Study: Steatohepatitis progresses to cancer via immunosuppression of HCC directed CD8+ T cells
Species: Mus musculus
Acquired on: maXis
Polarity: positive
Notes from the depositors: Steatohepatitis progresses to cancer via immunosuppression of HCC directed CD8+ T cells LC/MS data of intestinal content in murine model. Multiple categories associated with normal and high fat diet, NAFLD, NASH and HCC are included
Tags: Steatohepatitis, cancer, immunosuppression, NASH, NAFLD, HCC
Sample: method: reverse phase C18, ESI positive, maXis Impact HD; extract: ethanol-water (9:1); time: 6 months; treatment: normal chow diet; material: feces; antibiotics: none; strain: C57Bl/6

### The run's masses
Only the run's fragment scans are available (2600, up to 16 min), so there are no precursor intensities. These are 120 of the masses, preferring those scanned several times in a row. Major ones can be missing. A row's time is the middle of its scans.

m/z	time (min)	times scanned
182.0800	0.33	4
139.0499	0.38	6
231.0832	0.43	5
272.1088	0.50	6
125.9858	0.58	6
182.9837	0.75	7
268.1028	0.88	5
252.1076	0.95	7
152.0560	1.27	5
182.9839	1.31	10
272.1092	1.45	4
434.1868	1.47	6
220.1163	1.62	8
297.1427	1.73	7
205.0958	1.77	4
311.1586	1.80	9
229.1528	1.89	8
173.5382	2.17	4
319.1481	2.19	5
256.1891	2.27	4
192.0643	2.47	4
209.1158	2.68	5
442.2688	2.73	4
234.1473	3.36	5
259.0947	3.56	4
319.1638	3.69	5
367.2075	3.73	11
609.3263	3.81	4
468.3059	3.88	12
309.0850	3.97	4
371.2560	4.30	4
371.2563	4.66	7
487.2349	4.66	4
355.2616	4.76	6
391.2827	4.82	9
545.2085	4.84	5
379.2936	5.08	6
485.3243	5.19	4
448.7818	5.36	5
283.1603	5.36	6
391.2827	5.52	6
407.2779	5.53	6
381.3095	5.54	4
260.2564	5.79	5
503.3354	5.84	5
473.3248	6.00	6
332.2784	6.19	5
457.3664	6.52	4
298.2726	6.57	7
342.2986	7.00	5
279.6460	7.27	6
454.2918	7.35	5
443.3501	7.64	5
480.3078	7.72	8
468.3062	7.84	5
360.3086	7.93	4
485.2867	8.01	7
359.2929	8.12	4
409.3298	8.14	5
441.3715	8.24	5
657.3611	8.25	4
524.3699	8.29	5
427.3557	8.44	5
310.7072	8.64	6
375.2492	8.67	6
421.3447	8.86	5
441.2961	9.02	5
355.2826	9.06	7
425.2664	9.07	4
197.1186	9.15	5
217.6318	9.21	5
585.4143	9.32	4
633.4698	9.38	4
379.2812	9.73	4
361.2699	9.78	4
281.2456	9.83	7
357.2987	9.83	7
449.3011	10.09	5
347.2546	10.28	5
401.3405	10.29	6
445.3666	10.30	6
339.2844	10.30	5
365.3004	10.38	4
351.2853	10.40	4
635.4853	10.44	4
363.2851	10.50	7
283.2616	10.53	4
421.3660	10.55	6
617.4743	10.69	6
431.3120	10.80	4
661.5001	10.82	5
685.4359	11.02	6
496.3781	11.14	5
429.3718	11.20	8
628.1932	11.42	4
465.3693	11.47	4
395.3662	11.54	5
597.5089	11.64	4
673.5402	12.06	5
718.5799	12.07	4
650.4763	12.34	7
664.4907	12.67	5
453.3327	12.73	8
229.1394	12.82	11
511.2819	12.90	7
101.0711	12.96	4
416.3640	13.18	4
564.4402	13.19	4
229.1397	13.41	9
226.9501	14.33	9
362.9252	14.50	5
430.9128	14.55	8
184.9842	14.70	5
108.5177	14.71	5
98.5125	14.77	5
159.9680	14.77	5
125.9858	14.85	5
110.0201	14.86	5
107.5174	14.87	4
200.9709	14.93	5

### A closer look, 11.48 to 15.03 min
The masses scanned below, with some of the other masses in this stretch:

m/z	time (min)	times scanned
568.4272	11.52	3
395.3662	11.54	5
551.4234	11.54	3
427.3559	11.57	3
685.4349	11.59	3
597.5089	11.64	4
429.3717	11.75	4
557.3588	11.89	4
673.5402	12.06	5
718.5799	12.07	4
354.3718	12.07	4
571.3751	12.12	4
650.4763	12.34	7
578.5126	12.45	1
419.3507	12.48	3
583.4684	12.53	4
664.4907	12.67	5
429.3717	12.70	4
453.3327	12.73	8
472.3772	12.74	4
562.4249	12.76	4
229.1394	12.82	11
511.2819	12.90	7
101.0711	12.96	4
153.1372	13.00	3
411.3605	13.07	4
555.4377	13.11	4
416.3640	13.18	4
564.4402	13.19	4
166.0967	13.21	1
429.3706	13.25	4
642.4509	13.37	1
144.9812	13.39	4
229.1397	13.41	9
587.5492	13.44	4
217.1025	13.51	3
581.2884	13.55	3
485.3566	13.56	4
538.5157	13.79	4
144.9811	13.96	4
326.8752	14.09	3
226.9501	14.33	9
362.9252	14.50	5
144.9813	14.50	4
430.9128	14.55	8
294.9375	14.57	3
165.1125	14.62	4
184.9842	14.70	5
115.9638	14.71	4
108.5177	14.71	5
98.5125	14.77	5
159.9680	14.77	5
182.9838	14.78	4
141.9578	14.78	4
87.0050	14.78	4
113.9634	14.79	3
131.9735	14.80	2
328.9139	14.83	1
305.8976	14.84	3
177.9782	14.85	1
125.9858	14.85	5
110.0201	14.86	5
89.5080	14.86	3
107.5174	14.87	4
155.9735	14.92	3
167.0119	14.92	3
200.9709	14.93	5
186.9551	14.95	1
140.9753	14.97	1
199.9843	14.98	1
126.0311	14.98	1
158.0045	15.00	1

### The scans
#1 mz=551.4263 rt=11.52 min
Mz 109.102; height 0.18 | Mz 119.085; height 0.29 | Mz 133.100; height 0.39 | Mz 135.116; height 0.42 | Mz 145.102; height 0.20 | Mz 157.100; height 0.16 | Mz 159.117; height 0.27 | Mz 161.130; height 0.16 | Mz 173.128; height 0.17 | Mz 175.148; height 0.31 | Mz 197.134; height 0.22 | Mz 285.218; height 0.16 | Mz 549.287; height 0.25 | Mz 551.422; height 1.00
Tentative composition C40H55O+. A better scan would help confirm this. (p = 0.84).
Ranked candidates for C40H56O2 [M+H-H2O]+: 0.19 Lutein, CC(C=CC=C(C)C=CC1=C(C)CC(O)CC1(C)C)=CC=CC=C(C)C=CC=C(C)C=CC1C(C)=CC(O)CC1(C)C; 0.04 5,6-epoxi-beta-cryptoxanthin, CC(C=CC=C(C)C=CC1=C(C)CCCC1(C)C)=CC=CC=C(C)C=CC=C(C)C=CC12OC1(C)CC(O)CC2(C)C; 0.77 none of these
Fragment ions: 551.422 = C40H55O+ (precursor); 285.218 = C20H29O+; 175.148 = C13H19+; 159.117 = C12H15+; 157.100 = C12H13+; 135.116 = C10H15+; 133.100 = C10H13+; 119.085 = C9H11+

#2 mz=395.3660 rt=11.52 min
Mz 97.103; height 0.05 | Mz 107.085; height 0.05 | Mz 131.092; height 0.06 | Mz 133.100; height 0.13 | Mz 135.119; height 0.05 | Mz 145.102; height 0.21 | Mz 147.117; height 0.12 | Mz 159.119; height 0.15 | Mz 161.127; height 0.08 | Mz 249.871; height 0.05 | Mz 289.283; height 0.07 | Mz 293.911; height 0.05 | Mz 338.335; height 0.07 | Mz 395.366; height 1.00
Tentative composition C29H47+.

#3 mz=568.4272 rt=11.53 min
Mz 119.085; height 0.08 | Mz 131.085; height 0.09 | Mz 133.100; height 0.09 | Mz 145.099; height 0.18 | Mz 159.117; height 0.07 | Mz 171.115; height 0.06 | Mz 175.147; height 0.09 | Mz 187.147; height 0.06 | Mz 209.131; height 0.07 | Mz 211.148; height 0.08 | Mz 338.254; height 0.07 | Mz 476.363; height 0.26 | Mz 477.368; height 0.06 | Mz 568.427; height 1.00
Low-mass fragments fit 159.117 C12H15+, 131.085 C10H11+.

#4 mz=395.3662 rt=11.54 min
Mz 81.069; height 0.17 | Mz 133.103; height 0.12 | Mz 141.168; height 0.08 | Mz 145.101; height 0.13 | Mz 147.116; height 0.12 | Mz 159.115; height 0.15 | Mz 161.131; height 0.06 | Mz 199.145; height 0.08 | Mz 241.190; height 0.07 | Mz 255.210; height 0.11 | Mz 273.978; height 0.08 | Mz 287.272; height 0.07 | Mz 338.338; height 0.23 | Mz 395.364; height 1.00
Composition C29H47+; not identified further. A better scan would help confirm this.

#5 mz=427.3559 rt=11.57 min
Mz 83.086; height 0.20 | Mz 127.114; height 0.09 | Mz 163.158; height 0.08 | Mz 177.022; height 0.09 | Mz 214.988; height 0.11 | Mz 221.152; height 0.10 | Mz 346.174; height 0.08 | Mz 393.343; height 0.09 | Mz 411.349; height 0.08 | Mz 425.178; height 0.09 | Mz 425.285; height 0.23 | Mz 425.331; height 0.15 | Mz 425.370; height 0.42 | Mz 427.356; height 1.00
Tentative composition C29H47O2+. A better scan would help confirm this.

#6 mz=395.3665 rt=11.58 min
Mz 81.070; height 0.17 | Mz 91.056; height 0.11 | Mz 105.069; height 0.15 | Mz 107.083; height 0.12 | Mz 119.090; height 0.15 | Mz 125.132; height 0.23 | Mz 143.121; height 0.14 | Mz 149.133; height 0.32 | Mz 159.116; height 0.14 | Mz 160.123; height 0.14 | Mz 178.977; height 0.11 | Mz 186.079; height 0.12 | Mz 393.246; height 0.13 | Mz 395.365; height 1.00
Tentative composition C29H47+. A better scan would help confirm this.

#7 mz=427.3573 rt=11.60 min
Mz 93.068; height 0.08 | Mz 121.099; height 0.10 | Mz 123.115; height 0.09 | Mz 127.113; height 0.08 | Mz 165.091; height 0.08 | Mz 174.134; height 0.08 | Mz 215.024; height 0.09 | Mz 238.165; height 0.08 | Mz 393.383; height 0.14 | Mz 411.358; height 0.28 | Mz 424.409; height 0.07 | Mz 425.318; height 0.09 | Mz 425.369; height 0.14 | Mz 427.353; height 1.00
Composition C29H47O2+; not identified further. A better scan would help confirm this.

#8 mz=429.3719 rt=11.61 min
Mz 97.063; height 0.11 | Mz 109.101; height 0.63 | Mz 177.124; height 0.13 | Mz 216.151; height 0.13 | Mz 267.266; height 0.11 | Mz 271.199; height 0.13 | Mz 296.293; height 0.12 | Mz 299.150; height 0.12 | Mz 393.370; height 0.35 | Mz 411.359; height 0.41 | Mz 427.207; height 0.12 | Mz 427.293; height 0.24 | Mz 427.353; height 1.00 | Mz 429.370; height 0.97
Tentative composition C29H49O2+.

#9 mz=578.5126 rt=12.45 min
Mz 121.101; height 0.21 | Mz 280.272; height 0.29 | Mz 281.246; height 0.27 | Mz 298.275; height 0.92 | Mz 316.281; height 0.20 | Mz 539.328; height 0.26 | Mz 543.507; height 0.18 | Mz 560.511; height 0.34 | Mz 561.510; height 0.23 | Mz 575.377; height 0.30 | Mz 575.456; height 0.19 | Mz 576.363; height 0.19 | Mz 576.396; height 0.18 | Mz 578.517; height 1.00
Tentative composition C36H68NO4+. Another ion of the same compound would help confirm this. Much of the strong signal is not assigned to this ion.

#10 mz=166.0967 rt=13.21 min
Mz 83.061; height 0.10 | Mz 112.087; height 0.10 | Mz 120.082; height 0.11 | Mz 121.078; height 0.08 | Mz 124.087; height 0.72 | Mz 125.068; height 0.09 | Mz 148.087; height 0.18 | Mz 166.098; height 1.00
Likely formula C8H11N3O ([M+H]+, ion C8H12N3O+). (p = 0.95). Class: Organonitrogen compounds.
Ranked candidates for C8H11N3O [M+H]+: 0.05 N-(4,6-dimethylpyrimidin-2-yl)acetamide, CC(=O)Nc1nc(C)cc(C)n1; 0.05 N-(2,5-dimethylpyrimidin-4-yl)acetamide, CC(=O)Nc1nc(C)ncc1C (in silico); 0.90 none of these
Fragment ions: 166.098 = C8H12N3O+ (precursor); 148.087 = C8H10N3+ loss of H2O; 124.087 = C6H10N3+ loss of C2H2O; 112.087 = C5H10N3+ loss of C3H2O; 83.061 = C4H7N2+ loss of C4H5NO

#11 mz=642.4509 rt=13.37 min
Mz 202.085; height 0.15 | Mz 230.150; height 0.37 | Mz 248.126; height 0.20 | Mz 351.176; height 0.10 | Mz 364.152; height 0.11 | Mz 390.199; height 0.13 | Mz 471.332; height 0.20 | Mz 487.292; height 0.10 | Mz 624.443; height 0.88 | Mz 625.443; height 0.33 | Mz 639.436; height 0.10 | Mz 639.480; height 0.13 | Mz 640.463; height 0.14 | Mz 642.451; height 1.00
Losses from the precursor: H2O to 624.443. Formula candidates: C42H60NO4+, score 0.67. Under C42H60NO4+: peaks explained: 624.443 C42H58NO3+, 364.152 C22H22NO4+, 351.176 C26H23O+, 248.126 C14H18NO3+, 202.085 C12H12NO2+.

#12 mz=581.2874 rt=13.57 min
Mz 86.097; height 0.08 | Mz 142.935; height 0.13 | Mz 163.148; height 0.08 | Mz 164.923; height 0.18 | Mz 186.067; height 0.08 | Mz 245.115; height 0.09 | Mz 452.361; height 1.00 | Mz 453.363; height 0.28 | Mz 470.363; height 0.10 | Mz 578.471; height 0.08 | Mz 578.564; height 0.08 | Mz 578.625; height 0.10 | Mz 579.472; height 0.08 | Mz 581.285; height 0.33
Low-mass fragments fit 163.148 C12H19+, 86.097 C5H12N+.

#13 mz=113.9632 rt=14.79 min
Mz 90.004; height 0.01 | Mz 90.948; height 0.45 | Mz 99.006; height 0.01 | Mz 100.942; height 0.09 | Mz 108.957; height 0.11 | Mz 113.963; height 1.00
Reads as inorganic or metal-containing ion. (p = 0.80)

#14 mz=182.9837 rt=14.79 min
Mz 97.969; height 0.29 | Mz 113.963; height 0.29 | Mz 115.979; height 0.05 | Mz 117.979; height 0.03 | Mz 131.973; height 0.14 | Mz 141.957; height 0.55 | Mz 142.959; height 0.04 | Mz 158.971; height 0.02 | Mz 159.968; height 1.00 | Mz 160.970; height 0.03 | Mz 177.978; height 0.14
Reads as inorganic or metal-containing ion. (p = 0.80)

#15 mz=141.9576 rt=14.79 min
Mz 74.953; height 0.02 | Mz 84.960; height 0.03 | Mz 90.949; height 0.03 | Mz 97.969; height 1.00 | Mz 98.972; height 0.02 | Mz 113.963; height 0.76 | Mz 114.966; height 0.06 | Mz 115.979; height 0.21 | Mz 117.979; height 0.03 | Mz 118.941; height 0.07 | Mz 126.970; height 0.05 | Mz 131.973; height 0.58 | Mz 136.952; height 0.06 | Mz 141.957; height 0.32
Reads as inorganic or metal-containing ion. (p = 0.80)

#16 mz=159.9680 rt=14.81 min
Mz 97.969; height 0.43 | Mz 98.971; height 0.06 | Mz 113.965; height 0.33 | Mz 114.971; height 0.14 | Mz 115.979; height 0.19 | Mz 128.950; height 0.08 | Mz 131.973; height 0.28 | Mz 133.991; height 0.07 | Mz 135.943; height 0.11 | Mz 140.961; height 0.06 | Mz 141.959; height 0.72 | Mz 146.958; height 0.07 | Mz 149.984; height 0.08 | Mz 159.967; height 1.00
Reads as inorganic or metal-containing ion. (p = 0.80)

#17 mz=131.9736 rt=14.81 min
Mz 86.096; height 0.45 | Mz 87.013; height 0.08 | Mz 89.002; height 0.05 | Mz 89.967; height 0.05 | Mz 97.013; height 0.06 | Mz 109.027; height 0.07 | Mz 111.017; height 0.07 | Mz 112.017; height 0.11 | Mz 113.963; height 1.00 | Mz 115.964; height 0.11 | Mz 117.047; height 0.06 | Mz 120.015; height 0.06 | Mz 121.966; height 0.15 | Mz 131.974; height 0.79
Reads as inorganic or metal-containing ion. (p = 0.80)

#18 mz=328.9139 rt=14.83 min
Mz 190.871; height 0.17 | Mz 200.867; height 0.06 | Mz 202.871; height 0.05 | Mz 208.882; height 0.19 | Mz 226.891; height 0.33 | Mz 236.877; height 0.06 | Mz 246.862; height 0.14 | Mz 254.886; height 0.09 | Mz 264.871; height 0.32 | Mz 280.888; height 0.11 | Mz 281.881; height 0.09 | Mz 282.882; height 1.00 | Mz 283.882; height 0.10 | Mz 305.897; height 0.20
Reads as inorganic or metal-containing ion. (p = 0.80)

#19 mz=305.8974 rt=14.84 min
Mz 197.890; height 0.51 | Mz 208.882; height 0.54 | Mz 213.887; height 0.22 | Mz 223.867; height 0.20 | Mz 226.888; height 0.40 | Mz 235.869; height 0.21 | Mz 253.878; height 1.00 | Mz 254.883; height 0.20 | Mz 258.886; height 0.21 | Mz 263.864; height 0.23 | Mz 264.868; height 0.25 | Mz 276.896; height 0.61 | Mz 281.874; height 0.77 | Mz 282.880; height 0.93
Reads as inorganic or metal-containing ion. (p = 0.80)

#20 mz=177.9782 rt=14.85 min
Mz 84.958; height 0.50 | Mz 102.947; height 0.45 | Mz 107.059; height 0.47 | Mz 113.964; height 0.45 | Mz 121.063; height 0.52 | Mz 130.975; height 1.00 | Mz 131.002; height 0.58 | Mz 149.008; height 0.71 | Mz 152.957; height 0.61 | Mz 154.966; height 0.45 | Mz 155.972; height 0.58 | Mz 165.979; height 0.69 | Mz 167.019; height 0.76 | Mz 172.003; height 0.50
Tentative composition C4H4NO5S+. Another ion of the same compound would help confirm this.

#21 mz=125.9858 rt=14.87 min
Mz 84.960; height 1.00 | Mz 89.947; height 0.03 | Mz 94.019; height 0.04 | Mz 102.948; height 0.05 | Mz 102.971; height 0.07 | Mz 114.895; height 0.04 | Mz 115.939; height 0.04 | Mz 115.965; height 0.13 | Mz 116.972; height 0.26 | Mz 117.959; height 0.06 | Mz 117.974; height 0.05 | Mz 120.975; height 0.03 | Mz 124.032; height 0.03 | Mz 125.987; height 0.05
Reads as inorganic or metal-containing ion. (p = 0.80)

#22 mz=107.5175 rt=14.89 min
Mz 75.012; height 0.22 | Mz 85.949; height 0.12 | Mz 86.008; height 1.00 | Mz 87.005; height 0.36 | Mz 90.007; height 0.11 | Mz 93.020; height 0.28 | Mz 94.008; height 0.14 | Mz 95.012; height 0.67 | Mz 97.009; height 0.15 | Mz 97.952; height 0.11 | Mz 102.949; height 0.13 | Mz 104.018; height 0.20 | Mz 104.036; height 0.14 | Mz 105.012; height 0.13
No confident match or formula.

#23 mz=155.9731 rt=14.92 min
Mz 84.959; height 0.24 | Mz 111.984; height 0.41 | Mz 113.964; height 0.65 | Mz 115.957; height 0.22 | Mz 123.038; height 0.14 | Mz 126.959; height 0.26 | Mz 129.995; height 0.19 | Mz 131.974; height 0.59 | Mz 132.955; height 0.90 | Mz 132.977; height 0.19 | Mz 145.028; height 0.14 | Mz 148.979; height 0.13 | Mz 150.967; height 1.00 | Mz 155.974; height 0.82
Reads as inorganic or metal-containing ion. (p = 0.80)

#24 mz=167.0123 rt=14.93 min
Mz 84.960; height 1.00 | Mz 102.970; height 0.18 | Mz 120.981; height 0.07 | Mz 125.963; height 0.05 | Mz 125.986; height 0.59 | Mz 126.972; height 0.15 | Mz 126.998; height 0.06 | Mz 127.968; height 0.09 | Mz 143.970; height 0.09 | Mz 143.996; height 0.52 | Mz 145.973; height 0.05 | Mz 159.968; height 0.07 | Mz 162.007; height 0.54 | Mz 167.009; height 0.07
Reads as inorganic or metal-containing ion. (p = 0.80)

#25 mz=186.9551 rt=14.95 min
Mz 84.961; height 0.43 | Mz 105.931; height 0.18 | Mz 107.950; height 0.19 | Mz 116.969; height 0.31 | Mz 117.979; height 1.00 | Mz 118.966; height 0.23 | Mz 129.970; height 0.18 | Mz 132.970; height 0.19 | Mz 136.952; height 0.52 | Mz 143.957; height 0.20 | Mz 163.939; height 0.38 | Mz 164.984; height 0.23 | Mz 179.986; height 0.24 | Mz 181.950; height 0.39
Reads as inorganic or metal-containing ion. A better scan would help confirm this. (p = 0.78)

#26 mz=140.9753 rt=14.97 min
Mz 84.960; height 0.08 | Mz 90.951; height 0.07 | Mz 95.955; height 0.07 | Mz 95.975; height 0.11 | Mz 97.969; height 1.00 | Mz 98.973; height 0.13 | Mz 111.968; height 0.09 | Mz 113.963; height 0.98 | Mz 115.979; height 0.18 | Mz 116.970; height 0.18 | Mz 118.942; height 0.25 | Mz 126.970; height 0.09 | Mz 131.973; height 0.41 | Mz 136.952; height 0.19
Reads as inorganic or metal-containing ion. (p = 0.80)

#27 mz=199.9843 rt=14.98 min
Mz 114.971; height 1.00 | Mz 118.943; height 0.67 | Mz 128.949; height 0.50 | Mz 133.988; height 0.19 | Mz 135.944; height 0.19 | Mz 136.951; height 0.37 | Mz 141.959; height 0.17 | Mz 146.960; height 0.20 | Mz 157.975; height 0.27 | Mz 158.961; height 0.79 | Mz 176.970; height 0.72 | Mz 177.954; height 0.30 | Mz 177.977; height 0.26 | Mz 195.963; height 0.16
Losses from the precursor: C2H2O to 157.975.

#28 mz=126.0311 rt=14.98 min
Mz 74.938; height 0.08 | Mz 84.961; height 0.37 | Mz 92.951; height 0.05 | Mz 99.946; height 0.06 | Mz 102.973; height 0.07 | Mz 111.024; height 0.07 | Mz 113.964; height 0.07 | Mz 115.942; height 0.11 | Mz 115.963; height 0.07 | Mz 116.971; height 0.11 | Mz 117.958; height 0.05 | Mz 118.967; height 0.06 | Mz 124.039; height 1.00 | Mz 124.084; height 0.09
Tentative composition C2H9NO3P+. Much of the strong signal is not assigned to this ion.

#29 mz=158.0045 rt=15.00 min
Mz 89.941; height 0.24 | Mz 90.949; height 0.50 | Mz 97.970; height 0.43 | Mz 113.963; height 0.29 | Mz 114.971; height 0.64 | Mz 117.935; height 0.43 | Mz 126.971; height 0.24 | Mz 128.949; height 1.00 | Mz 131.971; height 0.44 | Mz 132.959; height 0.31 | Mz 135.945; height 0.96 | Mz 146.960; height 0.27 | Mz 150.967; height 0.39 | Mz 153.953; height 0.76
Reads as inorganic or metal-containing ion. (p = 0.80)

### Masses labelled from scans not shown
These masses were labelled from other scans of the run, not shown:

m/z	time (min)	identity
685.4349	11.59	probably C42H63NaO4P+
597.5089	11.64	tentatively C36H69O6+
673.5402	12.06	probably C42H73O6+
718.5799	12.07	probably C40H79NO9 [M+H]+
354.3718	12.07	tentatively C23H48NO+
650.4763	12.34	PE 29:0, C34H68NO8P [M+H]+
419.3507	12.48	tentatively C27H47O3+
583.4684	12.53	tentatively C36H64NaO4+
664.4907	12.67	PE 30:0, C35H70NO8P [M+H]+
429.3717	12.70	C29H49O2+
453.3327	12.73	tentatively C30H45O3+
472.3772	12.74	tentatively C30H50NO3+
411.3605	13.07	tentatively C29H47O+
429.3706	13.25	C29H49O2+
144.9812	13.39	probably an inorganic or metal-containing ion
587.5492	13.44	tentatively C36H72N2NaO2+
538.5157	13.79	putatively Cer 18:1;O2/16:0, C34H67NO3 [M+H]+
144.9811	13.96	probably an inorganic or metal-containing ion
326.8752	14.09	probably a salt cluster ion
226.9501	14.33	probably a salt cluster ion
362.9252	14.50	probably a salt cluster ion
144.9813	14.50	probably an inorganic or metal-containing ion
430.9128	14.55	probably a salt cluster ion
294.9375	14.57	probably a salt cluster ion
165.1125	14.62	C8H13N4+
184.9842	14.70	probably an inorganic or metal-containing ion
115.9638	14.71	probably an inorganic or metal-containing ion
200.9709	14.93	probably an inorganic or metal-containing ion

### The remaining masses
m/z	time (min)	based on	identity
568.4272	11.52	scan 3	unassigned
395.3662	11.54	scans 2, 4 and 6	tentatively C29H47+
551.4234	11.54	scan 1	tentatively C40H55O+
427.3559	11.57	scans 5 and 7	tentatively C29H47O2+
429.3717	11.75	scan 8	tentatively C29H49O2+
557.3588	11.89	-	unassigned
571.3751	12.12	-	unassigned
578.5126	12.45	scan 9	tentatively C36H68NO4+ (the spectrum may be mixed)
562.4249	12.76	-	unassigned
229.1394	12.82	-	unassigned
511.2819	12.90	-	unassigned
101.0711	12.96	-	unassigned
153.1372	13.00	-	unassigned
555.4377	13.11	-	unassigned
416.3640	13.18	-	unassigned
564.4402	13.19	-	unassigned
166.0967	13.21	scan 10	probably C8H11N3O [M+H]+
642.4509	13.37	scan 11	unassigned
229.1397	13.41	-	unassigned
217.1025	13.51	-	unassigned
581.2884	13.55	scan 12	unassigned
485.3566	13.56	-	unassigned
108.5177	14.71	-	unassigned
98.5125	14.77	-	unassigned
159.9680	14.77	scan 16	probably an inorganic or metal-containing ion
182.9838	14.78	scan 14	probably an inorganic or metal-containing ion
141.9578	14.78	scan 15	probably an inorganic or metal-containing ion
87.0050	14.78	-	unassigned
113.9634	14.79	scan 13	probably an inorganic or metal-containing ion
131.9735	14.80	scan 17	probably an inorganic or metal-containing ion
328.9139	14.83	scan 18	probably an inorganic or metal-containing ion
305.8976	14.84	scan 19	probably an inorganic or metal-containing ion
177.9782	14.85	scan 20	tentatively C4H4NO5S+
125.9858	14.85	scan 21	probably an inorganic or metal-containing ion
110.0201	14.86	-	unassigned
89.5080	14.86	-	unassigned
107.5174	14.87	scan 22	unassigned
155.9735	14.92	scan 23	probably an inorganic or metal-containing ion
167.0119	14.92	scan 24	probably an inorganic or metal-containing ion
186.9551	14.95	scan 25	probably an inorganic or metal-containing ion
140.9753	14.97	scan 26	probably an inorganic or metal-containing ion
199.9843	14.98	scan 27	unassigned
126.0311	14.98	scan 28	tentatively C2H9NO3P+ (the spectrum may be mixed)
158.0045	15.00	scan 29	probably an inorganic or metal-containing ion